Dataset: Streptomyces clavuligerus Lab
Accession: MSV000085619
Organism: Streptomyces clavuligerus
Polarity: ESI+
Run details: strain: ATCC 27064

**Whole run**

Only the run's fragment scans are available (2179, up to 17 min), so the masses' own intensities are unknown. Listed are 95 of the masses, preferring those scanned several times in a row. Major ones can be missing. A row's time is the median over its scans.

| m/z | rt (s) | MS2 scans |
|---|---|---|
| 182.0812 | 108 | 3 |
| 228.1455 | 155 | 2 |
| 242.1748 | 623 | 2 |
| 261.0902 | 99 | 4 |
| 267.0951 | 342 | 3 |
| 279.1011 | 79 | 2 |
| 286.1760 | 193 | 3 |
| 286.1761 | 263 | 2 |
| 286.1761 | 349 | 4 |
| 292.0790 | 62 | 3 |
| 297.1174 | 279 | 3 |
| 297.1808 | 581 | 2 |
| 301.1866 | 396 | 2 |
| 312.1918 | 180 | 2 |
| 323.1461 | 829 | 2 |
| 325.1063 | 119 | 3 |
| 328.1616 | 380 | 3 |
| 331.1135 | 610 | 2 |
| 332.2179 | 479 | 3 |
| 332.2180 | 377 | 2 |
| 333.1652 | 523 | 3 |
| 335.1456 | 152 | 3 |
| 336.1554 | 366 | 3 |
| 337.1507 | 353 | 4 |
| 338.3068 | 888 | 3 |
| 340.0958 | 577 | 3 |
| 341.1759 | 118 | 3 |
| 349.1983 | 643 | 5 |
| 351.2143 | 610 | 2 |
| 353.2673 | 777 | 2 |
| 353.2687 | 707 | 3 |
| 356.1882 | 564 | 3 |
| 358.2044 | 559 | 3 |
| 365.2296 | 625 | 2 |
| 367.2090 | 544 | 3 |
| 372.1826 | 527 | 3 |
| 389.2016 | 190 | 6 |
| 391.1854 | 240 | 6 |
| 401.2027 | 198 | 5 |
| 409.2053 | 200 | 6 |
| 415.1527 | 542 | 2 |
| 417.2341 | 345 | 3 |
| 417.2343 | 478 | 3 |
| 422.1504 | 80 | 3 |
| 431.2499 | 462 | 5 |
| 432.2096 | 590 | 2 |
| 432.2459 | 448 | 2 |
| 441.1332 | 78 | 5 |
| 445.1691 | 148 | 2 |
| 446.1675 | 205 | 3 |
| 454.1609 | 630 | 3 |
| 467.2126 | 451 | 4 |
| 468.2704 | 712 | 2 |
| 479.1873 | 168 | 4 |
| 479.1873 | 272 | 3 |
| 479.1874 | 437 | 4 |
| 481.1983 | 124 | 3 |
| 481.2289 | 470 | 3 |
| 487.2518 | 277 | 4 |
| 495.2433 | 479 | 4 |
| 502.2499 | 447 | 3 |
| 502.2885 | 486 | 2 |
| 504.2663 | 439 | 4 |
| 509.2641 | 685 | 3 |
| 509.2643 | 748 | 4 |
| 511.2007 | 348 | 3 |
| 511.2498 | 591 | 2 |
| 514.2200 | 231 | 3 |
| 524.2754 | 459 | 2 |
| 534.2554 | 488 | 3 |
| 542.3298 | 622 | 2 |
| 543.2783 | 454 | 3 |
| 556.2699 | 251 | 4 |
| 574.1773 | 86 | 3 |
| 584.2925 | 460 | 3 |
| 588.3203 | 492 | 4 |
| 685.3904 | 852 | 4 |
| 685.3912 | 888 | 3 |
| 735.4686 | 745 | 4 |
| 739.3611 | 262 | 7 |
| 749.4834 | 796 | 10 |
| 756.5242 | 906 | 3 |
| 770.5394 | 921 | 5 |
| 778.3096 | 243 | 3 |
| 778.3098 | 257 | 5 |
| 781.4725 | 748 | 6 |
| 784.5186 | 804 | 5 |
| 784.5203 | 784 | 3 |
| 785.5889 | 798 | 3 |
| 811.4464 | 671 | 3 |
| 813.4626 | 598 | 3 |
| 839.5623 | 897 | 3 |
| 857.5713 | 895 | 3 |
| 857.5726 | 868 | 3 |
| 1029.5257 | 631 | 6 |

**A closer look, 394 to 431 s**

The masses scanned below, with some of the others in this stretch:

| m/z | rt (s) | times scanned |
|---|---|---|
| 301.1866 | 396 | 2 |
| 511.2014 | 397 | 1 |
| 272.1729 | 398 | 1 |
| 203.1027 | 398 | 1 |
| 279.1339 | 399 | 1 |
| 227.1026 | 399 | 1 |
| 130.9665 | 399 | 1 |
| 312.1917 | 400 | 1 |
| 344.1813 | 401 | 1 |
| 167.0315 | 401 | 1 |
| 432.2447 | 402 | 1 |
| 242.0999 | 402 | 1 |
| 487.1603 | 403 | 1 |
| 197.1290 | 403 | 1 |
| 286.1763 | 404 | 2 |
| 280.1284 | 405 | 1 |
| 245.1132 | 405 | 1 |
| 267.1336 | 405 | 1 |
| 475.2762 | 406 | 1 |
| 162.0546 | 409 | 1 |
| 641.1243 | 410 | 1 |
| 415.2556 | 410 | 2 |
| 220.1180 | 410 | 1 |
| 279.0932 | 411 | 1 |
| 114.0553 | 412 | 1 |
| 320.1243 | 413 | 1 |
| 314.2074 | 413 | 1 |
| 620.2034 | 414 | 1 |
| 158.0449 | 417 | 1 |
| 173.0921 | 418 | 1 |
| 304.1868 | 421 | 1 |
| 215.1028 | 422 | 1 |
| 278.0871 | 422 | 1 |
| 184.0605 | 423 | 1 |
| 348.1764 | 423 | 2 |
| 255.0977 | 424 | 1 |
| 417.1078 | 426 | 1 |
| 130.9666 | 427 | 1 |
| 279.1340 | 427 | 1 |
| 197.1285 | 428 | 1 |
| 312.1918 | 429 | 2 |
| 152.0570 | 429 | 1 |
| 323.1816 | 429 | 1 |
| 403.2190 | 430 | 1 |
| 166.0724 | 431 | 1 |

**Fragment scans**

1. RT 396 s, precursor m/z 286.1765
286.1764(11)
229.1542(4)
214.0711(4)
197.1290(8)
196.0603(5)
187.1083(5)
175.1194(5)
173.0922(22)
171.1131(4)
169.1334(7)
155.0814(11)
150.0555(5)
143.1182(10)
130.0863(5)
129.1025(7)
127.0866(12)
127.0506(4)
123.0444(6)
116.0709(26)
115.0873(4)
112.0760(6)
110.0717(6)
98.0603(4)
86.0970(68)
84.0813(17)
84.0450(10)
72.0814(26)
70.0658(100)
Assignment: Likely formula C13H23N3O4 ([M+H]+, ion C13H24N3O4+). Estimated probability 0.94.
Chance of each structure for C13H23N3O4 [M+H]+: Gly-Pro-Ile, CCC(C)C(NC(=O)C1CCCN1C(=O)CN)C(=O)O, p=0.15; Gly-Pro-Leu, CC(C)CC(NC(=O)C1CCCN1C(=O)CN)C(=O)O, p=0.10; not listed, p=0.75

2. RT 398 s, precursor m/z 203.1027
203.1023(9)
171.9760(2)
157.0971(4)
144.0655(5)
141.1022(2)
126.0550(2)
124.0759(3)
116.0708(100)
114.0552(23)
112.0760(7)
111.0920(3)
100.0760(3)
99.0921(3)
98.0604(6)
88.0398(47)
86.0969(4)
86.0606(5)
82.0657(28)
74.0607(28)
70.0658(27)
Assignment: The ion is C8H15N2O4+. Estimated probability 0.98.
Chance of each structure for C8H14N2O4 [M+H]+: Ser-Pro, NC(CO)C(=O)N1CCCC1C(=O)O, p=0.20; not listed, p=0.80

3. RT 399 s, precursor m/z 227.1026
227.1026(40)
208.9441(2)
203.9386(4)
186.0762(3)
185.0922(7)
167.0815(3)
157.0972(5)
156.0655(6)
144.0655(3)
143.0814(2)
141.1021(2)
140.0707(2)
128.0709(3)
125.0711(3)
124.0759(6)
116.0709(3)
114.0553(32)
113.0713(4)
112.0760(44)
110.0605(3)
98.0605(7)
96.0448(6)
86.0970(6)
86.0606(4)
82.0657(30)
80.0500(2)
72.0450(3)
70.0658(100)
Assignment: The ion is C10H15N2O4+. Estimated probability 0.99. Class: Carboxylic acids and derivatives.

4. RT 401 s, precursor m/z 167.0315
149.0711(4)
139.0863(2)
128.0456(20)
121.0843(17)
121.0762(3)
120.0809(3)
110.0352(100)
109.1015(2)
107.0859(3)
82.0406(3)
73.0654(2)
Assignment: The ion is C6H8NaO4+. This ion alone may not settle the call.

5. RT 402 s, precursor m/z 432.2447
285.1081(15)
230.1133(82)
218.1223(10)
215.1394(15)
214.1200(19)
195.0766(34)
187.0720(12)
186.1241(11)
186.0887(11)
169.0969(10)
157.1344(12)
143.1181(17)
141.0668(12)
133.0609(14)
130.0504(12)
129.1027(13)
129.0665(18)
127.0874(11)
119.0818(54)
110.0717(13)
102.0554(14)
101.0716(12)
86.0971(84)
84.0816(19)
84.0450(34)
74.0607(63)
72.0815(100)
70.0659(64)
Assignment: Small ions: 129.0665 C5H9N2O2+, 119.0818 C4H11N2O2+, 86.0971 C5H12N+, 84.0450 C4H6NO+, 74.0607 C3H8NO+. Commonly read as 86.0971 (leucine or isoleucine immonium), 84.0450 (glutamate or glutamine fragment), though other structures fit.

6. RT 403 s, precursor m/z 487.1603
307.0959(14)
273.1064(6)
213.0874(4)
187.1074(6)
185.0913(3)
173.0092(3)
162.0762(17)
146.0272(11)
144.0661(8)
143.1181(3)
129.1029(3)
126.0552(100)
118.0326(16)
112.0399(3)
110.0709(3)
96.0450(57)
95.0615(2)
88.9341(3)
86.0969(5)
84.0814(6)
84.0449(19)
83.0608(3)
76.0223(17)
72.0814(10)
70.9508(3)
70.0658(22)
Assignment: Tentatively Mycothiol, CC(=O)NC(CS)C(=O)NC1C(OC2C(O)C(O)C(O)C(O)C2O)OC(CO)C(O)C1O or a related isomer (C17H30N2O12S, [M+H]+). Estimated probability 0.52. Class: Organooxygen compounds.
Chance of each structure for C17H30N2O12S [M+H]+: Mycothiol, CC(=O)NC(CS)C(=O)NC1C(OC2C(O)C(O)C(O)C(O)C2O)OC(CO)C(O)C1O, p=0.36; not listed, p=0.64

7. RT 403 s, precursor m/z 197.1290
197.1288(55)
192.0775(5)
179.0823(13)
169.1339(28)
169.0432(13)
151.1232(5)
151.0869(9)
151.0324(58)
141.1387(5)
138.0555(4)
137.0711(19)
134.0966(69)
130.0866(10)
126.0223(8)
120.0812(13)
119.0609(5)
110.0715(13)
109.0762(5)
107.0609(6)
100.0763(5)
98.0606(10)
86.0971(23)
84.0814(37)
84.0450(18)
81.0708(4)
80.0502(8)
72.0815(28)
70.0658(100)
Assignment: Ion formula probably C10H17N2O2+. Estimated probability 0.83.

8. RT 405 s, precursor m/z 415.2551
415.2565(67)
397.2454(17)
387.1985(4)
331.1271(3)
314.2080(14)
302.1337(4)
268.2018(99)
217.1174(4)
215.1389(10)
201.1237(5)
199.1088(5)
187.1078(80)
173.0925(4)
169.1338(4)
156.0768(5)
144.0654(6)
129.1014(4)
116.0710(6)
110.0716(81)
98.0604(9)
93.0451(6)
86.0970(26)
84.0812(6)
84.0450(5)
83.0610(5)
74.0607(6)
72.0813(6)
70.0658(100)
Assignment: Likely formula C19H34N4O6 ([M+H]+, ion C19H35N4O6+). Estimated probability 0.98.

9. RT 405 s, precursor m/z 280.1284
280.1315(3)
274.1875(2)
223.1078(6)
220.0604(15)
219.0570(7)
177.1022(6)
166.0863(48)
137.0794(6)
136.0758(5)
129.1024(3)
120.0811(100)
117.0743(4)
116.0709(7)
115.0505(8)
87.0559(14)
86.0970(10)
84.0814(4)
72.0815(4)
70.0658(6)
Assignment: [M+H]+ of C13H17N3O4; probably Gly-Gly-Phe, NCC(=O)NCC(=O)NC(Cc1ccccc1)C(=O)O or a near isomer. Estimated probability 0.72. Class: Carboxylic acids and derivatives.

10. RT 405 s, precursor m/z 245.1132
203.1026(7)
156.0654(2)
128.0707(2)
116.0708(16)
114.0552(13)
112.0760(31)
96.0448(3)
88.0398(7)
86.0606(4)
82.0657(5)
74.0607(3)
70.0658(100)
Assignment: Likely formula C10H16N2O5 ([M+H]+, ion C10H17N2O5+). Estimated probability 0.98. Class: Carboxylic acids and derivatives.
Chance of each structure for C10H16N2O5 [M+H]+: CC(=O)N1CCCC1C(=O)NC(CO)C(=O)O (in silico), p=0.09; Prolylglutamic acid, O=C(O)CCC(NC(=O)C1CCCN1)C(=O)O, p=0.03; not listed, p=0.88

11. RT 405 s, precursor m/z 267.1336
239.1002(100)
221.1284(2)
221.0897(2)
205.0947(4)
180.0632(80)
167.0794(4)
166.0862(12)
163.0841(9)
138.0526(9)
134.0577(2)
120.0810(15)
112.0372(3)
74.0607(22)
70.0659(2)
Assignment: The ion is C13H19N2O4+. Much of the strong signal is not assigned to this ion.

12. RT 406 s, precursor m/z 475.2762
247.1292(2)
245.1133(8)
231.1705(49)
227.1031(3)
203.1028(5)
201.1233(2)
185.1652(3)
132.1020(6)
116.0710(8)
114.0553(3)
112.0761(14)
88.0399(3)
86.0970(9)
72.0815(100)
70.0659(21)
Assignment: Ion formula probably C21H39N4O8+. Estimated probability 0.53.

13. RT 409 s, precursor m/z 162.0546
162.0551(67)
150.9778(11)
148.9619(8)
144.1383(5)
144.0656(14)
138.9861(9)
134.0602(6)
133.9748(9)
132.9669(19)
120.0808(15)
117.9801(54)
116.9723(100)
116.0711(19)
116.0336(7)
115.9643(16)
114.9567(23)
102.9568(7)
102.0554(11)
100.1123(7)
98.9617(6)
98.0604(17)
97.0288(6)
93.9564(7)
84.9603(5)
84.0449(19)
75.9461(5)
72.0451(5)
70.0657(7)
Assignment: Ion formula probably C9H8NO2+. This spectrum alone may not be enough to confirm it. Much of the strong signal is not assigned to this ion.

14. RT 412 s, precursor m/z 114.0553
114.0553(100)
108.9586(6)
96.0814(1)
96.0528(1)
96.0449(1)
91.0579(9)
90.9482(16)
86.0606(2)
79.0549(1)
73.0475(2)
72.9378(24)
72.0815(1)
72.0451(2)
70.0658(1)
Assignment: The ion is C5H8NO2+. Possibly formed in the source.

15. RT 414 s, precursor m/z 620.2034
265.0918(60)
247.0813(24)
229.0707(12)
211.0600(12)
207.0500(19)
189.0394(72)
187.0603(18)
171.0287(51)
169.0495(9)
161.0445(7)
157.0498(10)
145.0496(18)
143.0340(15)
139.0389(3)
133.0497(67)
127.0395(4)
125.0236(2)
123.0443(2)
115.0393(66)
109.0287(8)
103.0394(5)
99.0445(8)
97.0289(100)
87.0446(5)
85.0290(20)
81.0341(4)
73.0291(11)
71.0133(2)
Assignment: Likely formula C22H34O19 ([M+NH4]+, ion C22H38NO19+). Estimated probability 0.85. Class: Organooxygen compounds.
Chance of each structure for C22H34O19 [M+NH4]+: Ribocitrin, O=C(O)CCC(CC(=O)O)(OC1OC(CO)C(OC2OC(CO)C(O)C2OC2OC(CO)C(O)C2O)C1O)C(=O)O, p=0.43; O=C(O)CCC(CC(=O)O)(OC1OC(CO)C(OC2OC(CO)C(O)C2O)C1OC1OC(CO)C(O)C1O)C(=O)O, p=0.11; not listed, p=0.46

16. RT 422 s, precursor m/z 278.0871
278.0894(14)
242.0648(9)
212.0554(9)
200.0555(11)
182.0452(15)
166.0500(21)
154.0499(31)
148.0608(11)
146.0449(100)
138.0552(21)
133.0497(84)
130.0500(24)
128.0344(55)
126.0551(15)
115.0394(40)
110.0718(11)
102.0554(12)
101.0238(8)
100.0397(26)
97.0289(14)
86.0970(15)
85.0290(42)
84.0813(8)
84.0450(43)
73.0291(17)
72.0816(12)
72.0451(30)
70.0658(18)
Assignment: The ion is C10H16NO8+. Estimated probability 0.97.

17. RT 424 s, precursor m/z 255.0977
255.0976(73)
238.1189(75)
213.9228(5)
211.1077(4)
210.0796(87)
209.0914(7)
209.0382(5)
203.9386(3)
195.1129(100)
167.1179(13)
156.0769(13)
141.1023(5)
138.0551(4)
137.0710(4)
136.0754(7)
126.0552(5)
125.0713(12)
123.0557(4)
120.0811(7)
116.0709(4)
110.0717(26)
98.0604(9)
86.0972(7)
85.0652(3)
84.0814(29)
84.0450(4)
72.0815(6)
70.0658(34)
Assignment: Ion formula probably C11H15N2O5+. This spectrum alone may not be enough to confirm it.

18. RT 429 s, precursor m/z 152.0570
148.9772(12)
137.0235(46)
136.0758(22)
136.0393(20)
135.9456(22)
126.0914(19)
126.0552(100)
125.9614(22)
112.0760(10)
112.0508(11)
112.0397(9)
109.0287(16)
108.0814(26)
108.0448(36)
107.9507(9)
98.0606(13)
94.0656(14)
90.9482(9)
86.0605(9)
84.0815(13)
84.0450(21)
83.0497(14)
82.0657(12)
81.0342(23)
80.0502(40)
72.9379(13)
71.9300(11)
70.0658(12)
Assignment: Small ions: 109.0287 C6H5O2+, 108.0448 C6H6NO+, 94.0656 C6H8N+, 84.0450 C4H6NO+, 83.0497 C5H7O+. Commonly read as 84.0450 (glutamate or glutamine fragment), though other structures fit.

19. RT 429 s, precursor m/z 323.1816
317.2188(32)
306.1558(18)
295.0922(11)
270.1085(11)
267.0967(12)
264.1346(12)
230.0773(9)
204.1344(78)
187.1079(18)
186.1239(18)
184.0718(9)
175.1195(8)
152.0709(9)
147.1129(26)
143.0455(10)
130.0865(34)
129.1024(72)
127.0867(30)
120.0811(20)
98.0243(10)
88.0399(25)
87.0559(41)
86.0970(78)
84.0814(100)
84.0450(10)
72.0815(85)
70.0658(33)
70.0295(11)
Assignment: Losses from the precursor: NH3 to 306.1558. Small ions: 130.0865 C6H12NO2+, 129.1024 C6H13N2O+, 87.0559 C3H7N2O+, 86.0970 C5H12N+, 84.0814 C5H10N+. Commonly read as 84.0814 (lysine or pipecolate immonium), though other structures fit.

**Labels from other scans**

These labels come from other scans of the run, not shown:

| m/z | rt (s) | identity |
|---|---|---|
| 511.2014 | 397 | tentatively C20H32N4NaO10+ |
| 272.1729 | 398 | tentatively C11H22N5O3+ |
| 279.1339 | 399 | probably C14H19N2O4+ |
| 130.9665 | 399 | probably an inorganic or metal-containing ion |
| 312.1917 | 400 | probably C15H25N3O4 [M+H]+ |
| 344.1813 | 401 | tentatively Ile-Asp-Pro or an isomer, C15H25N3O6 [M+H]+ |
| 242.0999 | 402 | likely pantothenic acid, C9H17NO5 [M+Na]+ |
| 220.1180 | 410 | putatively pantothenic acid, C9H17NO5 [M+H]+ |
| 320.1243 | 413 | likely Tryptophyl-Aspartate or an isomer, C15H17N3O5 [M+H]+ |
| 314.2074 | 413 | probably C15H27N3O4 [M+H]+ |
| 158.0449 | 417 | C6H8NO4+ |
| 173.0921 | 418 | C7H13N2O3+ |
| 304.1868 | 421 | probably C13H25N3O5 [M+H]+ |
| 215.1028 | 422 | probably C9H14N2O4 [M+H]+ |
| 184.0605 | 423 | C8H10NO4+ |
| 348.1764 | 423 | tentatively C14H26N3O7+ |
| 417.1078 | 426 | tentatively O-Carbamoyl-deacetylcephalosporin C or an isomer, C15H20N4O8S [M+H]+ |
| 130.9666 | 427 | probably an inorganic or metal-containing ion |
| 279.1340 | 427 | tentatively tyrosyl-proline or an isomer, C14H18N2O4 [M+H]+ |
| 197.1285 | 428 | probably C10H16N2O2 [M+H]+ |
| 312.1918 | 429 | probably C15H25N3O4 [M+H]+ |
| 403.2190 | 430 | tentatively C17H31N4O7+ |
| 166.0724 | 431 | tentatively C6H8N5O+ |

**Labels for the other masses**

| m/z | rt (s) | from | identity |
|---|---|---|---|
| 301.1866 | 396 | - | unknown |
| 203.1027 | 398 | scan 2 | C8H15N2O4+ |
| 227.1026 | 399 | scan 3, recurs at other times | C10H15N2O4+ (perhaps background, or a peak's tail) |
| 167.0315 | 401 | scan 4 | probably C6H8NaO4+ |
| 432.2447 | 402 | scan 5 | unknown |
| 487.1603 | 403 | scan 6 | tentatively Mycothiol or an isomer, C17H30N2O12S [M+H]+ |
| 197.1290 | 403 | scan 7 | tentatively C10H17N2O2+ |
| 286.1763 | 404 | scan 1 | probably C13H23N3O4 [M+H]+ |
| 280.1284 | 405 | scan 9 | likely Gly-Gly-Phe or an isomer, C13H17N3O4 [M+H]+ |
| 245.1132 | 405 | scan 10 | probably C10H16N2O5 [M+H]+ |
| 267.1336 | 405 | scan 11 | probably C13H19N2O4+ (the spectrum may be mixed) |
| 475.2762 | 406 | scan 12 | tentatively C21H39N4O8+ |
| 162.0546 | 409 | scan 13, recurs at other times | tentatively C9H8NO2+ (the spectrum may be mixed) (perhaps background, or a peak's tail) |
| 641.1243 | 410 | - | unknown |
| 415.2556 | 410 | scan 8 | probably C19H34N4O6 [M+H]+ |
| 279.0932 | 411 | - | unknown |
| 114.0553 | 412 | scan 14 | probably C5H8NO2+ |
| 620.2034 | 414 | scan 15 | probably C22H34O19 [M+NH4]+ |
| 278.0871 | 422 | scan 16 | C10H16NO8+ |
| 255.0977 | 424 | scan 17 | tentatively C11H15N2O5+ |
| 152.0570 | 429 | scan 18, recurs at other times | unknown (perhaps background, or a peak's tail) |
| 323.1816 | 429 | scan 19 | unknown |